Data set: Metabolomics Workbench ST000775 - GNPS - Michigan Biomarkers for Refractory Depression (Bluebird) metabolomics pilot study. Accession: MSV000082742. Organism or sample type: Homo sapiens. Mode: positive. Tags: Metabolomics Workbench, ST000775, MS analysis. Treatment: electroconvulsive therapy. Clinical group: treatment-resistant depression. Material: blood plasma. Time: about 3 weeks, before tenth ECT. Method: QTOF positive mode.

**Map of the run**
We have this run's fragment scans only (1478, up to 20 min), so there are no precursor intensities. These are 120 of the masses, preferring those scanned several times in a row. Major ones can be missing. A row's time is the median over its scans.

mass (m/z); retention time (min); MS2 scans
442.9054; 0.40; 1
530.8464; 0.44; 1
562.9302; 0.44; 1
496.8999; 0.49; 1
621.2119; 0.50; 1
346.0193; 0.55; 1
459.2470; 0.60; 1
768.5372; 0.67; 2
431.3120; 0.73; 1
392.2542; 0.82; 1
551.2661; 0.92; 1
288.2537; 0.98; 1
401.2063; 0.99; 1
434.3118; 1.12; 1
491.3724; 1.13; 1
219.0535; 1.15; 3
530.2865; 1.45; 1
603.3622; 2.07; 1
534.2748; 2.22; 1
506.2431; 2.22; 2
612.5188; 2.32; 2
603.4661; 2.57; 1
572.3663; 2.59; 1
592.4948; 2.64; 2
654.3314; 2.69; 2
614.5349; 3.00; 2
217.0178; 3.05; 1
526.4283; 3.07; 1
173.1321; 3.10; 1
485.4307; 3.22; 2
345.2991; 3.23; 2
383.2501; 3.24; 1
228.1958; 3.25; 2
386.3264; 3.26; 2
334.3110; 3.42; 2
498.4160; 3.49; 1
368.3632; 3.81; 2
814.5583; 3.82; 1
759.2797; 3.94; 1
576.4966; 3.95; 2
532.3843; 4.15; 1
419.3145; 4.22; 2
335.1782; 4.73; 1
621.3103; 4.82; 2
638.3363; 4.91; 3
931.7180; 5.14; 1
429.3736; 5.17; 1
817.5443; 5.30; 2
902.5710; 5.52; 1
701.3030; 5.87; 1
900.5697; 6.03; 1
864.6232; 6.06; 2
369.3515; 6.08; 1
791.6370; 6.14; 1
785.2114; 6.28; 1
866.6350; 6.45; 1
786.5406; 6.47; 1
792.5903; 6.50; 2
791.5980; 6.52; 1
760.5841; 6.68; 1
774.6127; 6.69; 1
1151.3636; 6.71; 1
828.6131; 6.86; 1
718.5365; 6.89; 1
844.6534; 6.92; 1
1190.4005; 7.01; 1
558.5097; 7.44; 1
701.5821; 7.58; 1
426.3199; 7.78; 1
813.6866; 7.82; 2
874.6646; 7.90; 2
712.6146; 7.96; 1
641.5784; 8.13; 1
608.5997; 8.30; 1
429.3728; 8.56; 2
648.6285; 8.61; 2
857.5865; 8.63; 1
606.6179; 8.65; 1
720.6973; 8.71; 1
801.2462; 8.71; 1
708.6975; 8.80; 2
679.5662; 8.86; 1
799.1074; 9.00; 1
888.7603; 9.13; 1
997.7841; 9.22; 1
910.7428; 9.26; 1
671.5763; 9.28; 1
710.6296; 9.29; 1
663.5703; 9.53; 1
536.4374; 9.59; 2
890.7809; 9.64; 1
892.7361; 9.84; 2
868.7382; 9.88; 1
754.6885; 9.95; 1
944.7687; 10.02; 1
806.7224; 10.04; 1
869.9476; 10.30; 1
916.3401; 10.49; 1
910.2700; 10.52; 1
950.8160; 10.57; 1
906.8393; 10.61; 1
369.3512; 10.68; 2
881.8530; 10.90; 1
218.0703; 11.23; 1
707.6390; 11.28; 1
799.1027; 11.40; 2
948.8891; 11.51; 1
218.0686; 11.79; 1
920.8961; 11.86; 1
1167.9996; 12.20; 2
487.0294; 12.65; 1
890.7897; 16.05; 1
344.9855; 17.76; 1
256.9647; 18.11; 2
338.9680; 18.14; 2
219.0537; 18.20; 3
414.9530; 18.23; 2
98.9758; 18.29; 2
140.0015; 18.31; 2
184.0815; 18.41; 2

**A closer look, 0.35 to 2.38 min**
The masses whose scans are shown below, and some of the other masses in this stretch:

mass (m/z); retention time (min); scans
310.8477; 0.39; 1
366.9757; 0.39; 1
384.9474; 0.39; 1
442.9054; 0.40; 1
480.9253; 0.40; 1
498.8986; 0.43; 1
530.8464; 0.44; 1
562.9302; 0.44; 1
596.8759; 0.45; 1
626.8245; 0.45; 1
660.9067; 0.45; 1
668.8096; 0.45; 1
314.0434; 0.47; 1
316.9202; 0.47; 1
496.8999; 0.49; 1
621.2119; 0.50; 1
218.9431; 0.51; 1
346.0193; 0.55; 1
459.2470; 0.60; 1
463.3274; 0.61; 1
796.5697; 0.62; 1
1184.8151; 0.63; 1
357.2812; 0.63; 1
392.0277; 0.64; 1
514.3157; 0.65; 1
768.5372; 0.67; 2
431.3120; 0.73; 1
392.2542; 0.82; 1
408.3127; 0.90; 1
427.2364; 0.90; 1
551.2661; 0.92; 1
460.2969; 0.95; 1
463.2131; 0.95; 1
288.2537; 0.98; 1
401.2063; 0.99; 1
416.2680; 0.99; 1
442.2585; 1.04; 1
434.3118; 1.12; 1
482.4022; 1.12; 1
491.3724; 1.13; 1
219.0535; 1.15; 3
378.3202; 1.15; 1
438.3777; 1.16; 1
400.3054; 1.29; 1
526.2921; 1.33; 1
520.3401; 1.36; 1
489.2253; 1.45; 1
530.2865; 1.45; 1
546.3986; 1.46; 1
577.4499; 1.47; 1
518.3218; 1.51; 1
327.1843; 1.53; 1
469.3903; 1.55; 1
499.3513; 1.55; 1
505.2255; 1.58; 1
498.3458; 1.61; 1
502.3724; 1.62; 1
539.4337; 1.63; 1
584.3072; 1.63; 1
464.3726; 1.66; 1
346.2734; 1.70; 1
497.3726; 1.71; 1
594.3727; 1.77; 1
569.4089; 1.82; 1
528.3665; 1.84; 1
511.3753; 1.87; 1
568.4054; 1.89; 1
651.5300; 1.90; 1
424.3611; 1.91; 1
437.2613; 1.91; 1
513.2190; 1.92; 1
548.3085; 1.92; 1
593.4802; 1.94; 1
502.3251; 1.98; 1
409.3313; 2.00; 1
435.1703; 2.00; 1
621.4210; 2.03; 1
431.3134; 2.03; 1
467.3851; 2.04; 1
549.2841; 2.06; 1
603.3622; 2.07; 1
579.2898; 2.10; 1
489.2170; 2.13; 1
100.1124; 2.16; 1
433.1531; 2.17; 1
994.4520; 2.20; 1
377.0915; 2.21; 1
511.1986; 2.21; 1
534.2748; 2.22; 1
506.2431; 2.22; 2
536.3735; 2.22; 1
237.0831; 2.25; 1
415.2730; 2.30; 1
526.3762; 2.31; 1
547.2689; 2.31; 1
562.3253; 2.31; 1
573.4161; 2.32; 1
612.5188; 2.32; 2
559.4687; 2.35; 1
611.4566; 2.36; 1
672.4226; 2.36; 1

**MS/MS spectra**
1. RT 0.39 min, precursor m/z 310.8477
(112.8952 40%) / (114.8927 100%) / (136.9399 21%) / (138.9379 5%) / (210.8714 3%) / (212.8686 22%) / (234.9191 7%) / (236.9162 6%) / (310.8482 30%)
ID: Likely inorganic or metal-containing ion. (p = 0.80)

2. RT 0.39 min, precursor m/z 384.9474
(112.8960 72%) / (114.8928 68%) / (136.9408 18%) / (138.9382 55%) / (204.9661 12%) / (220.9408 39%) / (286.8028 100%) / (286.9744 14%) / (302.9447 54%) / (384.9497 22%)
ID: Likely inorganic or metal-containing ion. (p = 0.80)

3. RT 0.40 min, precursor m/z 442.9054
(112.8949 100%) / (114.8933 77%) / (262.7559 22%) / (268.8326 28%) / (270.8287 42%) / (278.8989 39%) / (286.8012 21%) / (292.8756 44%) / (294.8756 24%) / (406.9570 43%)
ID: Likely inorganic or metal-containing ion. (p = 0.80)

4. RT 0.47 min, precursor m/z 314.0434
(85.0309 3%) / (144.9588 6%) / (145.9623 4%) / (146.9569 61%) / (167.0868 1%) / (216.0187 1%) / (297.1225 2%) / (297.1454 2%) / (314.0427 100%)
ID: Likely inorganic or metal-containing ion. (p = 0.80)

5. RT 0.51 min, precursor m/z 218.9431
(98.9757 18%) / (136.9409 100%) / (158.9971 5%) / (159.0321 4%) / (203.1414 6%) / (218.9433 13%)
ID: Likely inorganic or metal-containing ion. (p = 0.80)

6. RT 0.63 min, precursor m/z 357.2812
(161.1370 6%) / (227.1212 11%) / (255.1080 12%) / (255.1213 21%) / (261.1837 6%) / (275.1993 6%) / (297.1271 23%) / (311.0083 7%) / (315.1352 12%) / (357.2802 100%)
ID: No formula scored well. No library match.

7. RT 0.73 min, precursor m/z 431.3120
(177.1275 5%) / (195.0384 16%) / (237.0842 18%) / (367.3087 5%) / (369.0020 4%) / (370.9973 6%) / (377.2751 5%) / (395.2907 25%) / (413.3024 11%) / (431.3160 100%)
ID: Best ion formula, uncertain: C27H43O4+. This scan alone may not settle the call.

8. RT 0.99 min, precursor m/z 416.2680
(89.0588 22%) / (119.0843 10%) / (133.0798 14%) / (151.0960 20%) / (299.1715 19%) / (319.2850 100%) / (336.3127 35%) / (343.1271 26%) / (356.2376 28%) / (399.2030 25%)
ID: Precursor loses SO3 to 336.3127. Small ions: 89.0588 C4H9O2+. No formula scored well. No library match.

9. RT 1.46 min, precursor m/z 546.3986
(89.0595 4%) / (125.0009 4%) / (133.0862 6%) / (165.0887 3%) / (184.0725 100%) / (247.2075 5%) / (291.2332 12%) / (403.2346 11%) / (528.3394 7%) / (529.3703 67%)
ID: No formula scored well. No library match.

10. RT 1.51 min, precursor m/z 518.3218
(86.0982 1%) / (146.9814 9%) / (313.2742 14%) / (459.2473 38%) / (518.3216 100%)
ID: Tentatively the lipid LPC 16:0 (C24H50NO7P, [M+Na]+). (p = 0.64).
Peak formulas, by exact mass:
146.9814 C2H5NaO4P+
313.2742 C19H37O3+
459.2473 C21H41NaO7P+
518.3216 precursor

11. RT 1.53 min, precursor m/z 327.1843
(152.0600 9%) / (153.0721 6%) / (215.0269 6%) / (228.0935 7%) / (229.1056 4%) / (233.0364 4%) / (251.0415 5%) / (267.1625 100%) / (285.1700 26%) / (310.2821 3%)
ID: Likely metal adduct ion. (p = 0.59)

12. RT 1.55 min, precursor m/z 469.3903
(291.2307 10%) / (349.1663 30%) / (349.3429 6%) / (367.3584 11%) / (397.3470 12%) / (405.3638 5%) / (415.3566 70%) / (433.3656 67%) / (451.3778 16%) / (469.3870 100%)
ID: Likely formula C28H52O5 ([M+H]+, ion C28H53O5+). (p = 0.84).
Peak formulas, by exact mass:
367.3584 C24H47O2+
397.3470 C28H45O+
415.3566 C28H47O2+
433.3656 C28H49O3+
451.3778 C28H51O4+
469.3870 precursor

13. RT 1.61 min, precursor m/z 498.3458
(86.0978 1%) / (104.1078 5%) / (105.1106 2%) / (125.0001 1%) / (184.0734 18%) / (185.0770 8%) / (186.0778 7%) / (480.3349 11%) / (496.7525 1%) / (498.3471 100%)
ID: Ion formula C24H51NO7P+; adduct and structure open. (p = 0.94) Likely class: Glycerophospholipids. What was isolated is the M+2 isotope of that ion.

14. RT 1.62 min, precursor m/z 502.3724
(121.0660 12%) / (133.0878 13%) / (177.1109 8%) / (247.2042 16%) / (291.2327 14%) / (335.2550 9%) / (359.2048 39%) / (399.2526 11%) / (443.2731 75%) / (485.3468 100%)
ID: Precursor loses NH3 to 485.3468. Small ions: 121.0660 C8H9O+. No formula scored well. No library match.

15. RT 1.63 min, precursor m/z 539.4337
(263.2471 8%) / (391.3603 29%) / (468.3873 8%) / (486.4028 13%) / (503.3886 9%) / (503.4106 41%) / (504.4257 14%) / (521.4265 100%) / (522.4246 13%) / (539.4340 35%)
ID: Best ion formula, uncertain: C32H59O6+. This scan alone may not settle the call.

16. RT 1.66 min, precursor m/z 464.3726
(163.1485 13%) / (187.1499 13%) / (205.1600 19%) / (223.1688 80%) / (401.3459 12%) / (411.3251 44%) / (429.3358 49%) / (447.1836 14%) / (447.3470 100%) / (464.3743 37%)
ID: Likely formula C28H46O4 ([M+NH4]+, ion C28H50NO4+). (p = 0.75).
Peak formulas, by exact mass:
163.1485 C12H19+
187.1499 C14H19+
205.1600 C14H21O+
223.1688 C14H23O2+
411.3251 C28H43O2+
429.3358 C28H45O3+
447.3470 C28H47O4+
464.3743 precursor

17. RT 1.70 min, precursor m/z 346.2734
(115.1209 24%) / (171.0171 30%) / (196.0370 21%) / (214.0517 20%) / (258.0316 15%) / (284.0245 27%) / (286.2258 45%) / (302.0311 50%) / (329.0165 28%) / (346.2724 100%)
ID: Best ion formula, uncertain: C22H36NO2+. This scan alone may not settle the call.

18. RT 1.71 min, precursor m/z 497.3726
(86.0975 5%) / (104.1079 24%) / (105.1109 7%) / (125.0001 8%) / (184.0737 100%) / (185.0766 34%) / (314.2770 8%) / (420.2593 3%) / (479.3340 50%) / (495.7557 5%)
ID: Small ions: 104.1079 C5H14NO+, 86.0975 C5H12N+. No formula scored well. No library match.

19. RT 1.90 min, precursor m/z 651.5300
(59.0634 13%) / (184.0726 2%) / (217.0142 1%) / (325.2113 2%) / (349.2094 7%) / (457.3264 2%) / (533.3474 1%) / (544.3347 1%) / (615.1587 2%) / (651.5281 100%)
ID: Ion formula C38H71N2O6+; adduct and structure open. This ion alone may not settle the call.

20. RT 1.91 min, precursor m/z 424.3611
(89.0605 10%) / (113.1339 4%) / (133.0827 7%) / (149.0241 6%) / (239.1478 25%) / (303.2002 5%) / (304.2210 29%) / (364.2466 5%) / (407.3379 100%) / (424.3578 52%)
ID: Precursor loses NH3 to 407.3379. Small ions: 89.0605 C4H9O2+. Formula candidates: C26H50NOS+, score 0.25. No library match.

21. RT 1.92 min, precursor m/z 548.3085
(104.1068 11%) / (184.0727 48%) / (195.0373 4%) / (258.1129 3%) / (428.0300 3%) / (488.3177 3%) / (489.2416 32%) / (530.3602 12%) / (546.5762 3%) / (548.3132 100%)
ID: Small ions: 104.1068 C5H14NO+. No formula scored well. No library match.

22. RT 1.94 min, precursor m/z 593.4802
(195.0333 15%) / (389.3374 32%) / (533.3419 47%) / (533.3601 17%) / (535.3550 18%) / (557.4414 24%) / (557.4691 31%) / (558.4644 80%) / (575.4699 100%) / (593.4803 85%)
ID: Ion formula C36H65O6+; adduct and structure open. This scan alone may not settle the call.

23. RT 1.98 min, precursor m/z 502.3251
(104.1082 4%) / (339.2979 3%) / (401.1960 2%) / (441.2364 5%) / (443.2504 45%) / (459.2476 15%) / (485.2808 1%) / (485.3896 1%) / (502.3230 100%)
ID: Best ion formula, uncertain: C23H44N5O7+. This spectrum alone may not be enough to confirm it. (p = 0.61).
Peak formulas, by exact mass:
104.1082 C5H14NO+
443.2504 C20H35N4O7+
502.3230 precursor

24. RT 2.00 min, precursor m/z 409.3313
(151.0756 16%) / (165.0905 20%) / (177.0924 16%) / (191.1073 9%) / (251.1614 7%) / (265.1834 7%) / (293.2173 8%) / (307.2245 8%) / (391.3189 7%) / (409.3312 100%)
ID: Best ion formula, uncertain: C25H45O4+.

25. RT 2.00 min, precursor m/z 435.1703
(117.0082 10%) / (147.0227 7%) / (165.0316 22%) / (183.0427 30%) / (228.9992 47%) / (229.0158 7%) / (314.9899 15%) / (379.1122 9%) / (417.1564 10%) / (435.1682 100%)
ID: Best ion formula, uncertain: C19H33O7P2+. This scan alone may not settle the call.

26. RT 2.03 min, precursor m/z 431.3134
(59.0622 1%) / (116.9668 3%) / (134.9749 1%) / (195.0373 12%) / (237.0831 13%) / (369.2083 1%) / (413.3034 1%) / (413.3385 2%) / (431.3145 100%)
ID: Best ion formula, uncertain: C25H44NaO4+. This ion alone may not settle the call.

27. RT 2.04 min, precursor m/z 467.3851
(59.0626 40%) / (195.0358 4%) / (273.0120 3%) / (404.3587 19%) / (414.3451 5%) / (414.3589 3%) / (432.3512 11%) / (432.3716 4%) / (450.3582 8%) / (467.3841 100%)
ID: Precursor loses NH3 to 450.3582, H2O + NH3 to 432.3512. No formula scored well. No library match.

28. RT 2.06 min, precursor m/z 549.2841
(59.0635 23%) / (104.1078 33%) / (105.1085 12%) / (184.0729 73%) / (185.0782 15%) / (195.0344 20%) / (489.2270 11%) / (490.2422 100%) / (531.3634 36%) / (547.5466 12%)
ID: Small ions: 104.1078 C5H14NO+. No formula scored well. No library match.

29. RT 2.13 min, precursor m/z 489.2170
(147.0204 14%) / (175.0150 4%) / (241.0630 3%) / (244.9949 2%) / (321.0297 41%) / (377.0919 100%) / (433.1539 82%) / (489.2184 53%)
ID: Best ion formula, uncertain: C23H39O7P2+. This ion alone may not settle the call. (p = 0.79).
Peak formulas, by exact mass:
147.0204 C5H8O3P+
175.0150 C6H8O4P+
321.0297 C11H15O7P2+
377.0919 C15H23O7P2+
433.1539 C19H31O7P2+
489.2184 precursor

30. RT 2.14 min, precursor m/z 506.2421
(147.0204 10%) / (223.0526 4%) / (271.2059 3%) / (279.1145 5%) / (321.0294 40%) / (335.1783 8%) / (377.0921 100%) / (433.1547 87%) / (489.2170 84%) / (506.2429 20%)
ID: Likely formula C23H38O7P2 ([M+NH4]+, ion C23H42NO7P2+). (p = 0.81).
Chance of each structure for C23H38O7P2 [M+NH4]+:
18% CC(C)(C)c1cc(C(C)(C)C)c(OP2OCC3(CO2)COP(=O)(O)OC3)c(C(C)(C)C)c1 (in silico)
82% something else
Peak formulas, by exact mass:
147.0204 C5H8O3P+
321.0294 C11H15O7P2+
335.1783 C19H28O3P+
377.0921 C15H23O7P2+
433.1547 C19H31O7P2+
489.2170 C23H39O7P2+
506.2429 precursor

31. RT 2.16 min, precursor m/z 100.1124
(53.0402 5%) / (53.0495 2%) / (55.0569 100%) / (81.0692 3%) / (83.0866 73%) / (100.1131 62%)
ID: Ion formula C6H14N+; adduct and structure open.

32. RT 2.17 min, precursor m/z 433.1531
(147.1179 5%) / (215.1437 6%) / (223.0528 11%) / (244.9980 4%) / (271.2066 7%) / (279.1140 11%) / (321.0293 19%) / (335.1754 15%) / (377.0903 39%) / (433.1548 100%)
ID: Precursor loses C4H8 to 377.0903, H3PO4 to 335.1754. Small ions: 147.1179 C11H15+. Formula candidates: C20H25N4O5S+, score 0.21. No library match.

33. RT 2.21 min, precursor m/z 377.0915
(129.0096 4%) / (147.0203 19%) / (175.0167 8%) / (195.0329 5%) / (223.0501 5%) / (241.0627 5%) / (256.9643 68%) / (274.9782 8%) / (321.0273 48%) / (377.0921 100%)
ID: Likely iron adduct ion: FeC17H23NO5+. (p = 0.82)

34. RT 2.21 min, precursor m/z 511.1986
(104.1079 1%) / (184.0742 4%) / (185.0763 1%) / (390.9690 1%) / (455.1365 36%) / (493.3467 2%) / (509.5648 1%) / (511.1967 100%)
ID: Comes out with scan 30, and together they fit one molecule, C23H38O7P2, as [M+NH4]+ there and [M+Na]+ here. So this ion is probably C23H38NaO7P2+.
Peak formulas, by exact mass:
455.1365 C19H30NaO7P2+
511.1967 precursor

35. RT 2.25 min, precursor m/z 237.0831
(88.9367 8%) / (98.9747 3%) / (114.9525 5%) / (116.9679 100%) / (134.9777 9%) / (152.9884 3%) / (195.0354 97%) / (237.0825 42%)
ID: Likely inorganic or metal-containing ion. (p = 0.93)

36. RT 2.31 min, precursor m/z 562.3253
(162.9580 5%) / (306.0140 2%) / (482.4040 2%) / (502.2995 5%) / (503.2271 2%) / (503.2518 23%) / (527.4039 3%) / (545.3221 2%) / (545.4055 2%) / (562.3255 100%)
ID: Precursor loses C3H9N to 503.2518. No formula scored well. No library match.

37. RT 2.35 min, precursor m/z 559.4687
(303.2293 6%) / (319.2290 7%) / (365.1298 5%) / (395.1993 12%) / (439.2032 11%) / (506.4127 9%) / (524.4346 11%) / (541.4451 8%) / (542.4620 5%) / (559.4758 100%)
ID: Precursor loses H2O + NH3 to 524.4346. No formula scored well. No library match.

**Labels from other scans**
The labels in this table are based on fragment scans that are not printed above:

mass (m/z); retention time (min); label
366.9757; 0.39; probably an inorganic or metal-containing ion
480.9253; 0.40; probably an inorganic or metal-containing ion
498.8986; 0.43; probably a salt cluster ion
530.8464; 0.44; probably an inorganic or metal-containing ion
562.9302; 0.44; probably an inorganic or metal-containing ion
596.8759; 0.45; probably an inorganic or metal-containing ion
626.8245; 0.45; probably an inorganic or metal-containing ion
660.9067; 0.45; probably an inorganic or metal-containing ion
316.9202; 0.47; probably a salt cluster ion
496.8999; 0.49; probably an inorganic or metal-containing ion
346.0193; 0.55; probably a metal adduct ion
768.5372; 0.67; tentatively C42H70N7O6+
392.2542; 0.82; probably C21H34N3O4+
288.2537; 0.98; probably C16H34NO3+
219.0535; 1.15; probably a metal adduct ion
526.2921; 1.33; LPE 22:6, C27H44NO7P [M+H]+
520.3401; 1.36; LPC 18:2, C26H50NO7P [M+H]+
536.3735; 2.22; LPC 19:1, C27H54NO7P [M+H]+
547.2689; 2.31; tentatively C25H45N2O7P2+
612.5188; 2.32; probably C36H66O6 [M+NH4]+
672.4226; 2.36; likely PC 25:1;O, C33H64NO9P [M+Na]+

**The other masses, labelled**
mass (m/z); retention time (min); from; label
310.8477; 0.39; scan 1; probably an inorganic or metal-containing ion
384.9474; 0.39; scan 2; probably an inorganic or metal-containing ion
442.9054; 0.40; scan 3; probably an inorganic or metal-containing ion
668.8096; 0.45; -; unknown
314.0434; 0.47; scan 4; probably an inorganic or metal-containing ion
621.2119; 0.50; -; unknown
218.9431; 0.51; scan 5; probably an inorganic or metal-containing ion
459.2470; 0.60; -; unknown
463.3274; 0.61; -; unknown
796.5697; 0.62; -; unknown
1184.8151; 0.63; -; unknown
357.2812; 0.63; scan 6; unknown
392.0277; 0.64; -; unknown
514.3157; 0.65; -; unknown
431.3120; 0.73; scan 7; tentatively C27H43O4+
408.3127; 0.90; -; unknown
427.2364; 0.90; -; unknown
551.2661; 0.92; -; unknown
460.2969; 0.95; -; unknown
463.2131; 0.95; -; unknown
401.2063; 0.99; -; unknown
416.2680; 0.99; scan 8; unknown
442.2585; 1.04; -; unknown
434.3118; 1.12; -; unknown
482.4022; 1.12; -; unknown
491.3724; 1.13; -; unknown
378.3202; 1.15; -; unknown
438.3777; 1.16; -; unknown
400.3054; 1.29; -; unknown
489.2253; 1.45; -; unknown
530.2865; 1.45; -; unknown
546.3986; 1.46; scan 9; unknown
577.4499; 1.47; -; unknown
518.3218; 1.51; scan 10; tentatively LPC 16:0, C24H50NO7P [M+Na]+
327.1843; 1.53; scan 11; probably a metal adduct ion
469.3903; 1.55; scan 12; probably C28H52O5 [M+H]+
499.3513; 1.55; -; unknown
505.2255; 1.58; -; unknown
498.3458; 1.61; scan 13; perhaps an isotope peak of C24H51NO7P+
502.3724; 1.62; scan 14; unknown
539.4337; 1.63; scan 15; tentatively C32H59O6+
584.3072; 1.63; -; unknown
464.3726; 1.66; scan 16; probably C28H46O4 [M+NH4]+
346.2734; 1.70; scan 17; tentatively C22H36NO2+
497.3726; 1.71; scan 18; unknown
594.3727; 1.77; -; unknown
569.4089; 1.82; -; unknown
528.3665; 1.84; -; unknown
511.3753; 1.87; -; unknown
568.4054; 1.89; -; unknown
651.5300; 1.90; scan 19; probably C38H71N2O6+
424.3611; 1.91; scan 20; unknown
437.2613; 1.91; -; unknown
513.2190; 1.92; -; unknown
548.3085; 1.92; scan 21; unknown
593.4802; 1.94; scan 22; probably C36H65O6+
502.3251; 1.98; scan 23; tentatively C23H44N5O7+
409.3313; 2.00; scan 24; tentatively C25H45O4+
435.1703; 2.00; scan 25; tentatively C19H33O7P2+
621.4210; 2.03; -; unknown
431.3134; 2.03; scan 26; tentatively C25H44NaO4+
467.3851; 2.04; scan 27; unknown
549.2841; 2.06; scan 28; unknown
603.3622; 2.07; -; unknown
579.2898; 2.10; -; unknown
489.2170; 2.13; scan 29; tentatively C23H39O7P2+
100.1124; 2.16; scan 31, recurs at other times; probably C6H14N+ (perhaps background, or a peak's tail)
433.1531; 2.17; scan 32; unknown
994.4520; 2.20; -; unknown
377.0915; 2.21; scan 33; probably an iron adduct ion
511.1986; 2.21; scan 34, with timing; probably [M+Na]+ of the molecule that gives 506.2431 (C23H38O7P2)
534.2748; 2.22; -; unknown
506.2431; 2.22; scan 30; probably C23H38O7P2 [M+NH4]+
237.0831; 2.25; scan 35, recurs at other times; probably an inorganic or metal-containing ion (perhaps background, or a peak's tail)
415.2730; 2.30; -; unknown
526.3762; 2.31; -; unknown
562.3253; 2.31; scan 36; unknown
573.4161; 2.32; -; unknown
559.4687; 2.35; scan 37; unknown
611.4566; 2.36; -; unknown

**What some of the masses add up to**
- At 2.22 min, 2 masses probably come from one molecule, C23H38O7P2: 506.2431 [M+NH4]+ and 511.1986 [M+Na]+.